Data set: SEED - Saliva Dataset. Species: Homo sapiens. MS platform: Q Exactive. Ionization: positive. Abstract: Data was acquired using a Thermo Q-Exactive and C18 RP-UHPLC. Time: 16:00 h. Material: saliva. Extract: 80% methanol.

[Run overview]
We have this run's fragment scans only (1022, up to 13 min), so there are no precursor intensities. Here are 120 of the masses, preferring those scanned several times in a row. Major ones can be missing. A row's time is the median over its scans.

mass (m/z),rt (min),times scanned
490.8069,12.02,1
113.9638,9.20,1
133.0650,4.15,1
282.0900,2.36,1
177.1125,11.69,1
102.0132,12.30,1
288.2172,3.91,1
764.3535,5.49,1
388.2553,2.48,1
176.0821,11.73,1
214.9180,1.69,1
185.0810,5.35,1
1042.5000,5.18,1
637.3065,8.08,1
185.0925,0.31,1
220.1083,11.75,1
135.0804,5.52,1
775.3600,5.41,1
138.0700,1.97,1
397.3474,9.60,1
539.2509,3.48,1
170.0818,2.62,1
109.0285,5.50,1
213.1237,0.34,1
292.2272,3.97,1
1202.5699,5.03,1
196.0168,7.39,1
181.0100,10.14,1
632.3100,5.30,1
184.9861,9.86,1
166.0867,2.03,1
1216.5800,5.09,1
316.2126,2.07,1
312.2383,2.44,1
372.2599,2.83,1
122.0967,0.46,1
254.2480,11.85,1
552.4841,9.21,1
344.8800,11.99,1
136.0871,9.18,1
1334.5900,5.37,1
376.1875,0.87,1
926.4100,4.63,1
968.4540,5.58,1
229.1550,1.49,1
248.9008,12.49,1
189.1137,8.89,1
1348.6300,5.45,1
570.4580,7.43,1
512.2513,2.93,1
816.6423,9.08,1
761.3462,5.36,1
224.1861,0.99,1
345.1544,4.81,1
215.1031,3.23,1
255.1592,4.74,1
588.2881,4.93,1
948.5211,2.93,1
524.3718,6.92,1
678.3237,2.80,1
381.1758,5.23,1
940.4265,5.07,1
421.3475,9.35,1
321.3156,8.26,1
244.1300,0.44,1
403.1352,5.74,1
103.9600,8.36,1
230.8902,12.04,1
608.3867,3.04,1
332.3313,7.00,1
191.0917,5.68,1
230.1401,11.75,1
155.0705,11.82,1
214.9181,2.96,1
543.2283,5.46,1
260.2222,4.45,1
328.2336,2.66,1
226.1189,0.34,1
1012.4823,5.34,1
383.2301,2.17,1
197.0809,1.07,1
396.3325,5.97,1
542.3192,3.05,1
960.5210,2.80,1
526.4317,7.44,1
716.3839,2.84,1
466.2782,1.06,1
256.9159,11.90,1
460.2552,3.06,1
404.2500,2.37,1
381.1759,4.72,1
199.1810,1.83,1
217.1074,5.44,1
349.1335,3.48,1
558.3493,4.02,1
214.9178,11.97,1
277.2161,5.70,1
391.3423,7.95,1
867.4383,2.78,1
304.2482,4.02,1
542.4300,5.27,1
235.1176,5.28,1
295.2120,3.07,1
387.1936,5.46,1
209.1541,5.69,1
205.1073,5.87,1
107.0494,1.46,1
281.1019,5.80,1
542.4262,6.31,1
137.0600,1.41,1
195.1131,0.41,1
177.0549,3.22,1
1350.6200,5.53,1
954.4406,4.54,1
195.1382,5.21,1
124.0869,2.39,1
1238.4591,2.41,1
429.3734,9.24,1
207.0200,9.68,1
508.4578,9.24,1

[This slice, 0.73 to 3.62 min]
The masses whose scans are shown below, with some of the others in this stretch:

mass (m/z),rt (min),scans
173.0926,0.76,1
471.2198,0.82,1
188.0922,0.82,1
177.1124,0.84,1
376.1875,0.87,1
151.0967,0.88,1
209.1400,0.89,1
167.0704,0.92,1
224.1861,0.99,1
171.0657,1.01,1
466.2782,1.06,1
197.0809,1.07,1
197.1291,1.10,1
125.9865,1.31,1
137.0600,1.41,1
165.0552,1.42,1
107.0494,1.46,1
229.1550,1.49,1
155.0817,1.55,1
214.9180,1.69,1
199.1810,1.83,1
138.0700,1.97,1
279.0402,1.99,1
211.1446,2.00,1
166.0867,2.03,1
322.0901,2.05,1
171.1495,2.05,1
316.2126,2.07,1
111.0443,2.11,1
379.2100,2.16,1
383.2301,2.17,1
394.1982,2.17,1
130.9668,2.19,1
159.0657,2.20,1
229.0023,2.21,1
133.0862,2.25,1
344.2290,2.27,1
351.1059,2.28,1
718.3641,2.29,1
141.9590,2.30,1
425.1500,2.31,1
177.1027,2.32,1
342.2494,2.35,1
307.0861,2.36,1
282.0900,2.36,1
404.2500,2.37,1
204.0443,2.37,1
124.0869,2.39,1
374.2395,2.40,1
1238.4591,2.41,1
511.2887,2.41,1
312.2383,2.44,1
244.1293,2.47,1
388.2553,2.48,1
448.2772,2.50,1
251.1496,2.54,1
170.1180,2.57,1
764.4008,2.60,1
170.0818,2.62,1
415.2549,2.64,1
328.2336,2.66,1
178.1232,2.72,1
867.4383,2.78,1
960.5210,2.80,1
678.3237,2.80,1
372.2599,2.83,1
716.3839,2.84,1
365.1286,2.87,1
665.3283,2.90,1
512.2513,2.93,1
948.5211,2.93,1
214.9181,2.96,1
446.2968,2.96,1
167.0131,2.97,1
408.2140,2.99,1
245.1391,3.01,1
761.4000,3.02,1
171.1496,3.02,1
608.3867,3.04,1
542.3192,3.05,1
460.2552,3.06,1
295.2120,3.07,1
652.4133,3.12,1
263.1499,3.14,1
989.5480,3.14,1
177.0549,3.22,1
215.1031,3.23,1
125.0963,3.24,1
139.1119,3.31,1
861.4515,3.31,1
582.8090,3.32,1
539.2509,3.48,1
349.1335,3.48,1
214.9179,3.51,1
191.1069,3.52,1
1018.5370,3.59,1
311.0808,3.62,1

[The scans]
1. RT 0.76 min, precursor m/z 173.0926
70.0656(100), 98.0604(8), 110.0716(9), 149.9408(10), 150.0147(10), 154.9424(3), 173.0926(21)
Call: Tentative composition C7H13N2O3+. This ion alone may not settle the call. (p = 0.89).
Assigned peaks: 173.0926 C7H13N2O3+ (precursor) | 98.0604 C5H8NO+ (C2H5NO2 lost) | 70.0656 C4H8N+

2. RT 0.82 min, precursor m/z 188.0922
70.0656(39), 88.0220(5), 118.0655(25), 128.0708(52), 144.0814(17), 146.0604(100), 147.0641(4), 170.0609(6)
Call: The ion is C8H14NO4+. This scan alone may not settle the call.

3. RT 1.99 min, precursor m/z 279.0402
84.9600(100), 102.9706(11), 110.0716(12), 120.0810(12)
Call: Reads as inorganic or metal-containing ion. (p = 0.80)

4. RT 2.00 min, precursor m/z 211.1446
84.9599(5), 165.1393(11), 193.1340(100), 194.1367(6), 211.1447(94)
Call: Tentatively 8-(1H-imidazol-5-yl)octanoic acid, O=C(O)CCCCCCCc1cnc[nH]1 (C11H18N2O2, [M+H]+). (p = 0.54).
Assigned peaks: 211.1447 C11H19N2O2+ (precursor) | 193.1340 C11H17N2O+ (H2O lost) | 165.1393 C10H17N2+ (CH2O2 lost)
Structure candidates for C11H18N2O2 [M+H]+, most likely first: 54% 8-(1H-imidazol-5-yl)octanoic acid, O=C(O)CCCCCCCc1cnc[nH]1 | 46% not listed

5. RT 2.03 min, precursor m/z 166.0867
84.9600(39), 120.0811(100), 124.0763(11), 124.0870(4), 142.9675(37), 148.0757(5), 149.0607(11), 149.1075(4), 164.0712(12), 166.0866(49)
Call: The ion is C9H12NO2+. This scan alone may not settle the call. (p = 0.97).
Assigned peaks: 166.0866 C9H12NO2+ (precursor) | 149.0607 C9H9O2+ (NH3 lost) | 148.0757 C9H10NO+ (H2O lost) | 124.0763 C7H10NO+ (C2H2O lost) | 120.0811 C8H10N+ (CH2O2 lost)

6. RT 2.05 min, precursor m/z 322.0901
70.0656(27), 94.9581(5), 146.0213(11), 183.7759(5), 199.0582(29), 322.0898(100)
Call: Likely formula C13H17NO7 ([M+Na]+, ion C13H17NNaO7+). This scan alone may not settle the call. (p = 0.89).
Assigned peaks: 322.0898 C13H17NNaO7+ (precursor) | 199.0582 C7H12NaO5+ | 146.0213 C6H5NNaO2+ | 70.0656 C4H8N+
Structure candidates for C13H17NO7 [M+Na]+, most likely first: 17% COC1C(O)C(O)C(O)C(O)C1OC(=O)c1cccnc1 | 11% COC1OC(COC(=O)c2ccccn2)C(O)C(O)C1O | 10% COC1OC(COC(=O)c2cccnc2)C(O)C(O)C1O (in silico) | 62% not listed

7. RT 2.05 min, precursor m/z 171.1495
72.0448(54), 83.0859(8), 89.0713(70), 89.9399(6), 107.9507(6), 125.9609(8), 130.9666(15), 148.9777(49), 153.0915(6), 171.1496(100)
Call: Tentatively 3-Cyclohexyl-1,1-dimethylurea, CN(C)C(=O)NC1CCCCC1 (C9H18N2O, [M+H]+). (p = 0.59).
Assigned peaks: 171.1496 C9H19N2O+ (precursor) | 89.0713 C3H9N2O+ (C6H10 lost) | 83.0859 C6H11+ (C3H8N2O lost) | 72.0448 C3H6NO+ (C6H13N lost)
Structure candidates for C9H18N2O [M+H]+, most likely first: 59% 3-Cyclohexyl-1,1-dimethylurea, CN(C)C(=O)NC1CCCCC1 | 41% not listed

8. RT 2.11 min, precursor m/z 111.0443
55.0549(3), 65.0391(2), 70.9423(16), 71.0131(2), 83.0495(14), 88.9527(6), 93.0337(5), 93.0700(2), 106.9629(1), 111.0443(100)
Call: Likely formula C6H6O2 ([M+H]+, ion C6H7O2+). (p = 0.85).
Assigned peaks: 111.0443 C6H7O2+ (precursor) | 93.0337 C6H5O+ (H2O lost) | 83.0495 C5H7O+ (CO lost) | 71.0131 C3H3O2+ (C3H4 lost) | 65.0391 C5H5+ (CH2O2 lost) | 55.0549 C4H7+ (C2O2 lost)
Structure candidates for C6H6O2 [M+H]+, most likely first: 17% 2-methyl-4h-pyran-4-one, Cc1cc(=O)cco1 | 5% 3-methylpyran-4-one, Cc1coccc1=O | 78% not listed

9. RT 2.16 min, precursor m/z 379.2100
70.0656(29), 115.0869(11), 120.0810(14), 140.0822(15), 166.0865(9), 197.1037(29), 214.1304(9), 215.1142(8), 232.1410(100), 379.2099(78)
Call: Likely Gly-Arg-Phe, NCC(=O)NC(CCCN=C(N)N)C(=O)NC(Cc1ccccc1)C(=O)O or a close isomer (C17H26N6O4, [M+H]+). (p = 0.72). Likely class: Polypeptides.
Assigned peaks: 379.2099 C17H27N6O4+ (precursor) | 232.1410 C8H18N5O3+ | 215.1142 C8H15N4O3+ | 214.1304 C8H16N5O2+ | 197.1037 C8H13N4O2+ | 166.0865 C9H12NO2+ | 140.0822 C6H10N3O+ | 120.0810 C8H10N+ | 115.0869 C5H11N2O+ | 70.0656 C4H8N+

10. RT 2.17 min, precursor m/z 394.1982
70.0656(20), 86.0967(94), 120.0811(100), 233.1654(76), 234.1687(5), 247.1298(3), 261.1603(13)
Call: [M+H]+ of C19H27N3O6; a weak lead is Ile-Phe-Asp, CCC(C)C(N)C(=O)NC(Cc1ccccc1)C(=O)NC(CC(=O)O)C(=O)O or something close to it. (p = 0.51). Likely class: Carboxylic acids and derivatives.
Assigned peaks: 261.1603 C15H21N2O2+ | 233.1654 C14H21N2O+ | 120.0811 C8H10N+ | 86.0967 C5H12N+ | 70.0656 C4H8N+

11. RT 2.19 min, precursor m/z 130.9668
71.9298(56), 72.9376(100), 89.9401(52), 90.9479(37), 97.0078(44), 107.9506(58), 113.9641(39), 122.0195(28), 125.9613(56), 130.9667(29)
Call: Likely iron adduct ion: FeC2H5NO2+. (p = 0.97)

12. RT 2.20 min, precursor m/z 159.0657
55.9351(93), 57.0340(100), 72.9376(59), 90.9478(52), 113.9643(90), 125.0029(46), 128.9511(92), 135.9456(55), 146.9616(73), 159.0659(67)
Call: Tentative composition C7H11O4+. This scan alone may not settle the call. Much of the strong signal is not assigned to this ion.

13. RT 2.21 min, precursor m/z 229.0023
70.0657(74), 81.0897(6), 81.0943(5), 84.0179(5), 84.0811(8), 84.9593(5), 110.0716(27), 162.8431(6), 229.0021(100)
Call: No confident match or formula.

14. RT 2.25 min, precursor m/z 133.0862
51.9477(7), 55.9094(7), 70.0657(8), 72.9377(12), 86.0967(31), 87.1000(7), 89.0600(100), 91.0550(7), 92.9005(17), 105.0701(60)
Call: Fragments with one fitting formula: 89.0600 C4H9O2+, 70.0657 C4H8N+. Often a marker: 89.0600 (polyethylene glycol unit); isomers are possible.

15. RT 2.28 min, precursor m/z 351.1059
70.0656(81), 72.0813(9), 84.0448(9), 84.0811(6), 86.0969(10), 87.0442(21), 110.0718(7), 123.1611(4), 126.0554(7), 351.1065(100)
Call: Fragments with one fitting formula: 126.0554 C6H8NO2+, 87.0442 C4H7O2+, 86.0969 C5H12N+, 84.0811 C5H10N+, 84.0448 C4H6NO+, 72.0813 C4H10N+, 70.0656 C4H8N+. Often a marker: 70.0656 (proline immonium); isomers are possible.

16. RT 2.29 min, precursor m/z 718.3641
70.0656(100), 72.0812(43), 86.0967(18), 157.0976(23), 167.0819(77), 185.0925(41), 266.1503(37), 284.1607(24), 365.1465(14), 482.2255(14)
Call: Likely formula C30H51N7O13 ([M+H]+, ion C30H52N7O13+). (p = 0.81). Likely class: Polypeptides.
Assigned peaks: 284.1607 C13H22N3O4+ | 266.1503 C13H20N3O3+ | 185.0925 C8H13N2O3+ | 167.0819 C8H11N2O2+ | 157.0976 C7H13N2O2+ | 86.0967 C5H12N+ | 72.0812 C4H10N+ | 70.0656 C4H8N+

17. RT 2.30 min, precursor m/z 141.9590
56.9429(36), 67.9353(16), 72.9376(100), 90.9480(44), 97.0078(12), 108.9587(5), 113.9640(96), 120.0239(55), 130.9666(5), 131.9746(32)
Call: Reads as inorganic or metal-containing ion. (p = 0.80)

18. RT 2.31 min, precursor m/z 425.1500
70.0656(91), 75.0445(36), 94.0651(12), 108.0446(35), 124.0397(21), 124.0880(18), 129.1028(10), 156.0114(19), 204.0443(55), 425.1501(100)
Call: Likely formula C18H24N4O6S ([M+H]+, ion C18H25N4O6S+). This scan alone may not settle the call. (p = 0.82).
Assigned peaks: 425.1501 C18H25N4O6S+ (precursor) | 156.0114 C6H6NO2S+ | 129.1028 C6H13N2O+ | 124.0880 C6H10N3+ | 124.0397 C6H6NO2+ | 108.0446 C6H6NO+ | 94.0651 C6H8N+ | 75.0445 C3H7O2+ | 70.0656 C4H8N+
Structure candidates for C18H24N4O6S [M+H]+, most likely first: 17% Cc1cc(C)nc(NS(=O)(=O)c2ccc(NC3OC(C)C(O)C(O)C3O)cc2)n1 (in silico) | 83% not listed

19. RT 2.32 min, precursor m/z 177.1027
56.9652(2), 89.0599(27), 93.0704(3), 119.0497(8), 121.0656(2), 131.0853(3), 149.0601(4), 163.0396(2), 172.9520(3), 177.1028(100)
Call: Tentative composition C10H13N2O+. This scan alone may not settle the call.

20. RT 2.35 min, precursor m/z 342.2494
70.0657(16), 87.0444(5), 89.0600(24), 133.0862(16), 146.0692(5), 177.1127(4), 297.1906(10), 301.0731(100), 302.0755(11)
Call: Tentative composition C15H36NO7+. Much of the strong signal is not assigned to this ion.

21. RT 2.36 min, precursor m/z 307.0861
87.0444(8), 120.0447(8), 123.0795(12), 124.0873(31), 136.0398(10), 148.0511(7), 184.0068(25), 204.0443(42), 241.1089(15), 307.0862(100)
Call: [M+H]+ of C13H14N4O3S, probably Cc1cc(C)nc(NS(=O)(=O)c2ccc(NC=O)cc2)n1. (p = 0.73). Likely class: Benzene and substituted derivatives.
Assigned peaks: 307.0862 C13H15N4O3S+ (precursor) | 241.1089 C13H13N4O+ (H2O2S lost) | 204.0443 C6H10N3O3S+ | 184.0068 C7H6NO3S+ from *S(=O)(=O)c1ccc(NC=O)cc1 | 148.0511 C7H6N3O+ | 136.0398 C7H6NO2+ | 124.0873 C6H10N3+ from *Nc1nc(C)cc(C)n1 | 123.0795 C6H9N3+• | 120.0447 C7H6NO+ from *c1ccc(NC=O)cc1 | 87.0444 C4H7O2+
Structure candidates for C13H14N4O3S [M+H]+, most likely first: 73% Cc1cc(C)nc(NS(=O)(=O)c2ccc(NC=O)cc2)n1 | 27% not listed

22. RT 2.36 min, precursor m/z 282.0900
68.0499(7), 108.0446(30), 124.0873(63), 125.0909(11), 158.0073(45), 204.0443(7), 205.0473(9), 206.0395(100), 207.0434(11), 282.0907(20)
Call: Fragments with one fitting formula: 124.0873 C6H10N3+, 108.0446 C6H6NO+, 68.0499 C4H6N+.

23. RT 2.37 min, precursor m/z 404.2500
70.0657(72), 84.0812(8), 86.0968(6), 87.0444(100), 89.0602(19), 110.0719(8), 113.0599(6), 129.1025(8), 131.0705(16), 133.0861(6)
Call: Fragments with one fitting formula: 133.0861 C6H13O3+, 131.0705 C6H11O3+, 129.1025 C6H13N2O+, 113.0599 C6H9O2+, 89.0602 C4H9O2+, 87.0444 C4H7O2+, 86.0968 C5H12N+, 84.0812 C5H10N+, 70.0657 C4H8N+. Often a marker: 89.0602 (polyethylene glycol unit), 70.0657 (proline immonium); isomers are possible.

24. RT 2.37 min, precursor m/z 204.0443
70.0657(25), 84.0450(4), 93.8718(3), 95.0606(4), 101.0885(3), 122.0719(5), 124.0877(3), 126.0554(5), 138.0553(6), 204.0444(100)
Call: Tentative composition C14H6NO+. Possibly formed in the source.

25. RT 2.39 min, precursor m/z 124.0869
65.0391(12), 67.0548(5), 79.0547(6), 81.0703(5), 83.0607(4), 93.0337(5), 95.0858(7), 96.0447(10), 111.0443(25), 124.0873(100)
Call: Tentative composition C6H10N3+.

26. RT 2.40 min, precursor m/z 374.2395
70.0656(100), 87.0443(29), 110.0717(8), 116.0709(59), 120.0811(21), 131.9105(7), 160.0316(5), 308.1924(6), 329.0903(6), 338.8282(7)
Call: Fragments with one fitting formula: 120.0811 C8H10N+, 116.0709 C5H10NO2+, 110.0717 C5H8N3+, 87.0443 C4H7O2+, 70.0656 C4H8N+. Often a marker: 120.0811 (phenylalanine immonium), 70.0656 (proline immonium); isomers are possible.

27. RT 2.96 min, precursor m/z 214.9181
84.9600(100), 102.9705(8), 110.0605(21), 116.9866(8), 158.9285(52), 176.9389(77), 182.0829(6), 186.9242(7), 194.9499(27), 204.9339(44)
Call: Reads as inorganic or metal-containing ion. (p = 0.80)

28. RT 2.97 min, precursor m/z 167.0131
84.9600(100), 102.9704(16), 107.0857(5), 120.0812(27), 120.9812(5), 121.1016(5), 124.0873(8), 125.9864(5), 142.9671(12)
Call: Likely calcium adduct ion: CaC5H7N2O2+. (p = 0.86)

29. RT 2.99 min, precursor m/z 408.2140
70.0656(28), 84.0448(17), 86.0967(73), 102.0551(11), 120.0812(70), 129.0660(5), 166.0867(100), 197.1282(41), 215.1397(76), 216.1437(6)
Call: [M+H]+ of C20H29N3O6; a weak lead is Glu-Ile-Phe, CCC(C)C(NC(=O)C(N)CCC(=O)O)C(=O)NC(Cc1ccccc1)C(=O)O or something close to it. (p = 0.53). Likely class: Polypeptides.
Assigned peaks: 215.1397 C10H19N2O3+ | 197.1282 C10H17N2O2+ | 166.0867 C9H12NO2+ | 129.0660 C5H9N2O2+ | 120.0812 C8H10N+ | 102.0551 C4H8NO2+ | 86.0967 C5H12N+ | 84.0448 C4H6NO+ | 70.0656 C4H8N+

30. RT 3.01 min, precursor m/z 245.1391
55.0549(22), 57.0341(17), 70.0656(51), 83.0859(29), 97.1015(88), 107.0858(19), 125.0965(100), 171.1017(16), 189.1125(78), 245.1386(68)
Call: Neutral losses: C6H10O5 to 83.0859. Fragments with one fitting formula: 125.0965 C8H13O+, 107.0858 C8H11+, 97.1015 C7H13+, 83.0859 C6H11+, 70.0656 C4H8N+, 57.0341 C3H5O+, 55.0549 C4H7+. Often a marker: 70.0656 (proline immonium); isomers are possible.

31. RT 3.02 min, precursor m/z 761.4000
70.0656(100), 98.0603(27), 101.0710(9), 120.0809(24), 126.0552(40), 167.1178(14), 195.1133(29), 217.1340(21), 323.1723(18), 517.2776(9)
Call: Fragments with one fitting formula: 126.0552 C6H8NO2+, 120.0809 C8H10N+, 101.0710 C4H9N2O+, 98.0603 C5H8NO+, 70.0656 C4H8N+. Often a marker: 120.0809 (phenylalanine immonium), 70.0656 (proline immonium); isomers are possible.

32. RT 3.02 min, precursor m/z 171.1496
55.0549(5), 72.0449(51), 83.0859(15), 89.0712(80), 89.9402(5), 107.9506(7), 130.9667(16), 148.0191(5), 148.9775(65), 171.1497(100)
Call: Tentatively 3-Cyclohexyl-1,1-dimethylurea, CN(C)C(=O)NC1CCCCC1 (C9H18N2O, [M+H]+). (p = 0.59).
Assigned peaks: 171.1497 C9H19N2O+ (precursor) | 89.0712 C3H9N2O+ (C6H10 lost) | 83.0859 C6H11+ (C3H8N2O lost) | 72.0449 C3H6NO+ (C6H13N lost) | 55.0549 C4H7+
Structure candidates for C9H18N2O [M+H]+, most likely first: 59% 3-Cyclohexyl-1,1-dimethylurea, CN(C)C(=O)NC1CCCCC1 | 41% not listed

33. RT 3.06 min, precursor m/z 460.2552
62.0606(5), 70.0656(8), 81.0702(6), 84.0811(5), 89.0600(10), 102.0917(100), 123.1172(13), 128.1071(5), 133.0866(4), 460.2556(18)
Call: Formula candidates: C22H38NO9+ 0.84; C23H42NO4S2+ 0.08. Under C22H38NO9+: assigned product ions: 133.0866 C6H13O3+, 123.1172 C9H15+, 89.0600 C4H9O2+, 81.0702 C6H9+.

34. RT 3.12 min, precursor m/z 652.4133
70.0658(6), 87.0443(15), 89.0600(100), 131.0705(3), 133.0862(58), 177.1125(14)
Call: Tentative composition C28H62NO15+. (p = 0.90). Likely class: Organooxygen compounds.
Assigned peaks: 177.1125 C8H17O4+ | 133.0862 C6H13O3+ | 89.0600 C4H9O2+ | 87.0443 C4H7O2+

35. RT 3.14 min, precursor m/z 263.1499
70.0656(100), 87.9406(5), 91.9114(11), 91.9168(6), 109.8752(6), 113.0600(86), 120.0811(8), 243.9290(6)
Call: Formula candidates: C13H19N4O2+ 0.09. Fragments with one fitting formula: 120.0811 C8H10N+, 113.0600 C6H9O2+, 70.0656 C4H8N+. Often a marker: 70.0656 (proline immonium); isomers are possible.

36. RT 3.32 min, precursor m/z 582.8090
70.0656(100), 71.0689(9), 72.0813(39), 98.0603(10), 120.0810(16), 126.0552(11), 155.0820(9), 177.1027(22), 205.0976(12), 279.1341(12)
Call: Fragments with one fitting formula: 155.0820 C7H11N2O2+, 126.0552 C6H8NO2+, 120.0810 C8H10N+, 98.0603 C5H8NO+, 72.0813 C4H10N+, 70.0656 C4H8N+. Often a marker: 120.0810 (phenylalanine immonium), 70.0656 (proline immonium); isomers are possible.

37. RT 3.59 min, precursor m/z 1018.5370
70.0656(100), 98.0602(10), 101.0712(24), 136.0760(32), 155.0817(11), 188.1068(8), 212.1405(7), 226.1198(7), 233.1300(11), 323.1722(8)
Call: Fragments with one fitting formula: 136.0760 C8H10NO+, 101.0712 C4H9N2O+, 98.0602 C5H8NO+, 70.0656 C4H8N+. Often a marker: 136.0760 (tyrosine immonium), 70.0656 (proline immonium); isomers are possible.

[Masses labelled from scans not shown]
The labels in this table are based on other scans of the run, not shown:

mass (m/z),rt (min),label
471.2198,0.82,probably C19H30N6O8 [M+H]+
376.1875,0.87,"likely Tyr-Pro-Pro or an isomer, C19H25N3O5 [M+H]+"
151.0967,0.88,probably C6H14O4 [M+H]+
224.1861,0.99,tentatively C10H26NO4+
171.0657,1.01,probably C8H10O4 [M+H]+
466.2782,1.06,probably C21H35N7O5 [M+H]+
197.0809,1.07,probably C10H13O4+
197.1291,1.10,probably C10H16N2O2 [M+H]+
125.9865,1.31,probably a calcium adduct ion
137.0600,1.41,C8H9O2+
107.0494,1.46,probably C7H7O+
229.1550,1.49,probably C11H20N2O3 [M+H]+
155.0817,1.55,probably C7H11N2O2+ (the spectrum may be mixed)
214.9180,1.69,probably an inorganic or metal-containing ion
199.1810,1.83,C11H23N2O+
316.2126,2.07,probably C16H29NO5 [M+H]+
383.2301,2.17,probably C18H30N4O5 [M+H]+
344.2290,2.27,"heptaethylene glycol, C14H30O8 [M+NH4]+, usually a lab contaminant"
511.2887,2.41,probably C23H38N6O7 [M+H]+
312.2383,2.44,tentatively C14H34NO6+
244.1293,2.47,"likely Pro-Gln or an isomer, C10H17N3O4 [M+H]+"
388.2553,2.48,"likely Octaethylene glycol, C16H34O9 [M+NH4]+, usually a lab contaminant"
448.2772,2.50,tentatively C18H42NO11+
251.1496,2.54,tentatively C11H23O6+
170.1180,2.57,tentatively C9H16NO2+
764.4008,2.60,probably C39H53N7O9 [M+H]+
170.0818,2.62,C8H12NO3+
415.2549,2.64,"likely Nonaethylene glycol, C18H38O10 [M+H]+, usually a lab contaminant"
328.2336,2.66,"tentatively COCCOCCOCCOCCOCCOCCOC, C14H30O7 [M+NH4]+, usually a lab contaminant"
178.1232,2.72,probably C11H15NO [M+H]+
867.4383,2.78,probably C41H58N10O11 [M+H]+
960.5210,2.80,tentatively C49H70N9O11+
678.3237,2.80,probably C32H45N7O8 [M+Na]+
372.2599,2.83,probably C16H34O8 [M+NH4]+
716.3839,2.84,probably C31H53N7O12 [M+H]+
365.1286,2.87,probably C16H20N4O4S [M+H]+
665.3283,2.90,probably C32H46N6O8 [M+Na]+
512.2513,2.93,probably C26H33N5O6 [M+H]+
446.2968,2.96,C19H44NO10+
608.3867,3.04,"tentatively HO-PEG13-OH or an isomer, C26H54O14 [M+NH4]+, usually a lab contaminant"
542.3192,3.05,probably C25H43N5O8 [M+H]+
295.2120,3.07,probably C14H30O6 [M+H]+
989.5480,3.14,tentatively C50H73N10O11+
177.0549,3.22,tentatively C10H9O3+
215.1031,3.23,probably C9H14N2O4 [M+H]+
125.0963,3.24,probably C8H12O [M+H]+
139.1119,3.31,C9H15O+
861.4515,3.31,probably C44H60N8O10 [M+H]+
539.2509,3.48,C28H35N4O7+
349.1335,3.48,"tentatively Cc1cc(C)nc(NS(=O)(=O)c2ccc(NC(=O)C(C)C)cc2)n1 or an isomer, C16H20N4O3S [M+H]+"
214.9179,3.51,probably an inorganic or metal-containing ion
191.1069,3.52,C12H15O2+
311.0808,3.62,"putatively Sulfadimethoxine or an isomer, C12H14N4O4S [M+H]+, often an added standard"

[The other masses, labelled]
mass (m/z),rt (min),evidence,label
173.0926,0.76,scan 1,tentatively C7H13N2O3+
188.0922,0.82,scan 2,probably C8H14NO4+
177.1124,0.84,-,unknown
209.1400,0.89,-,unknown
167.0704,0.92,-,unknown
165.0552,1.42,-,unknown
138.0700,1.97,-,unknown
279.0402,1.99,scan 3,probably an inorganic or metal-containing ion
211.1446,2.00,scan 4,"tentatively 8-(1H-imidazol-5-yl)octanoic acid, C11H18N2O2 [M+H]+"
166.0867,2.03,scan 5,probably C9H12NO2+
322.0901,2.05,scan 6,probably C13H17NO7 [M+Na]+
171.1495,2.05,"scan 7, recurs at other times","tentatively 3-Cyclohexyl-1,1-dimethylurea, C9H18N2O [M+H]+ (perhaps background, or a peak's tail)"
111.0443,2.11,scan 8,probably C6H6O2 [M+H]+
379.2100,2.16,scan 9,"likely Gly-Arg-Phe or an isomer, C17H26N6O4 [M+H]+"
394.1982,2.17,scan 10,"tentatively Ile-Phe-Asp or an isomer, C19H27N3O6 [M+H]+"
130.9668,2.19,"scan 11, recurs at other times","probably an iron adduct ion (perhaps background, or a peak's tail)"
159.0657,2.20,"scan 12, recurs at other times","tentatively C7H11O4+ (the spectrum may be mixed) (perhaps background, or a peak's tail)"
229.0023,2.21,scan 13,unknown
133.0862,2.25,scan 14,unknown
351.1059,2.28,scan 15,unknown
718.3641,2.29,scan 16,probably C30H51N7O13 [M+H]+
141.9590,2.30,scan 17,probably an inorganic or metal-containing ion
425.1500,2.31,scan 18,probably C18H24N4O6S [M+H]+
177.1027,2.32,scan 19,tentatively C10H13N2O+
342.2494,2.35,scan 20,tentatively C15H36NO7+ (the spectrum may be mixed)
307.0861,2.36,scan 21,"likely Cc1cc(C)nc(NS(=O)(=O)c2ccc(NC=O)cc2)n1, C13H14N4O3S [M+H]+"
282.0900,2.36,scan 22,unknown
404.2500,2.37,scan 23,unknown
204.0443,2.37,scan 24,tentatively C14H6NO+
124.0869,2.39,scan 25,tentatively C6H10N3+
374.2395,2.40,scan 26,unknown
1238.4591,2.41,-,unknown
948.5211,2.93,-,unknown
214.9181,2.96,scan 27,probably an inorganic or metal-containing ion
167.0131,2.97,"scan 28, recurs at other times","probably a calcium adduct ion (perhaps background, or a peak's tail)"
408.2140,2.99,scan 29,"tentatively Glu-Ile-Phe or an isomer, C20H29N3O6 [M+H]+"
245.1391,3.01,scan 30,unknown
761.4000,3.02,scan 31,unknown
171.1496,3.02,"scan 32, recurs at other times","tentatively 3-Cyclohexyl-1,1-dimethylurea, C9H18N2O [M+H]+ (perhaps background, or a peak's tail)"
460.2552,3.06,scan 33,unknown
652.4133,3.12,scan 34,tentatively C28H62NO15+
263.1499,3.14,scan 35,unknown
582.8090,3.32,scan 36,unknown
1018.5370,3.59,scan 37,unknown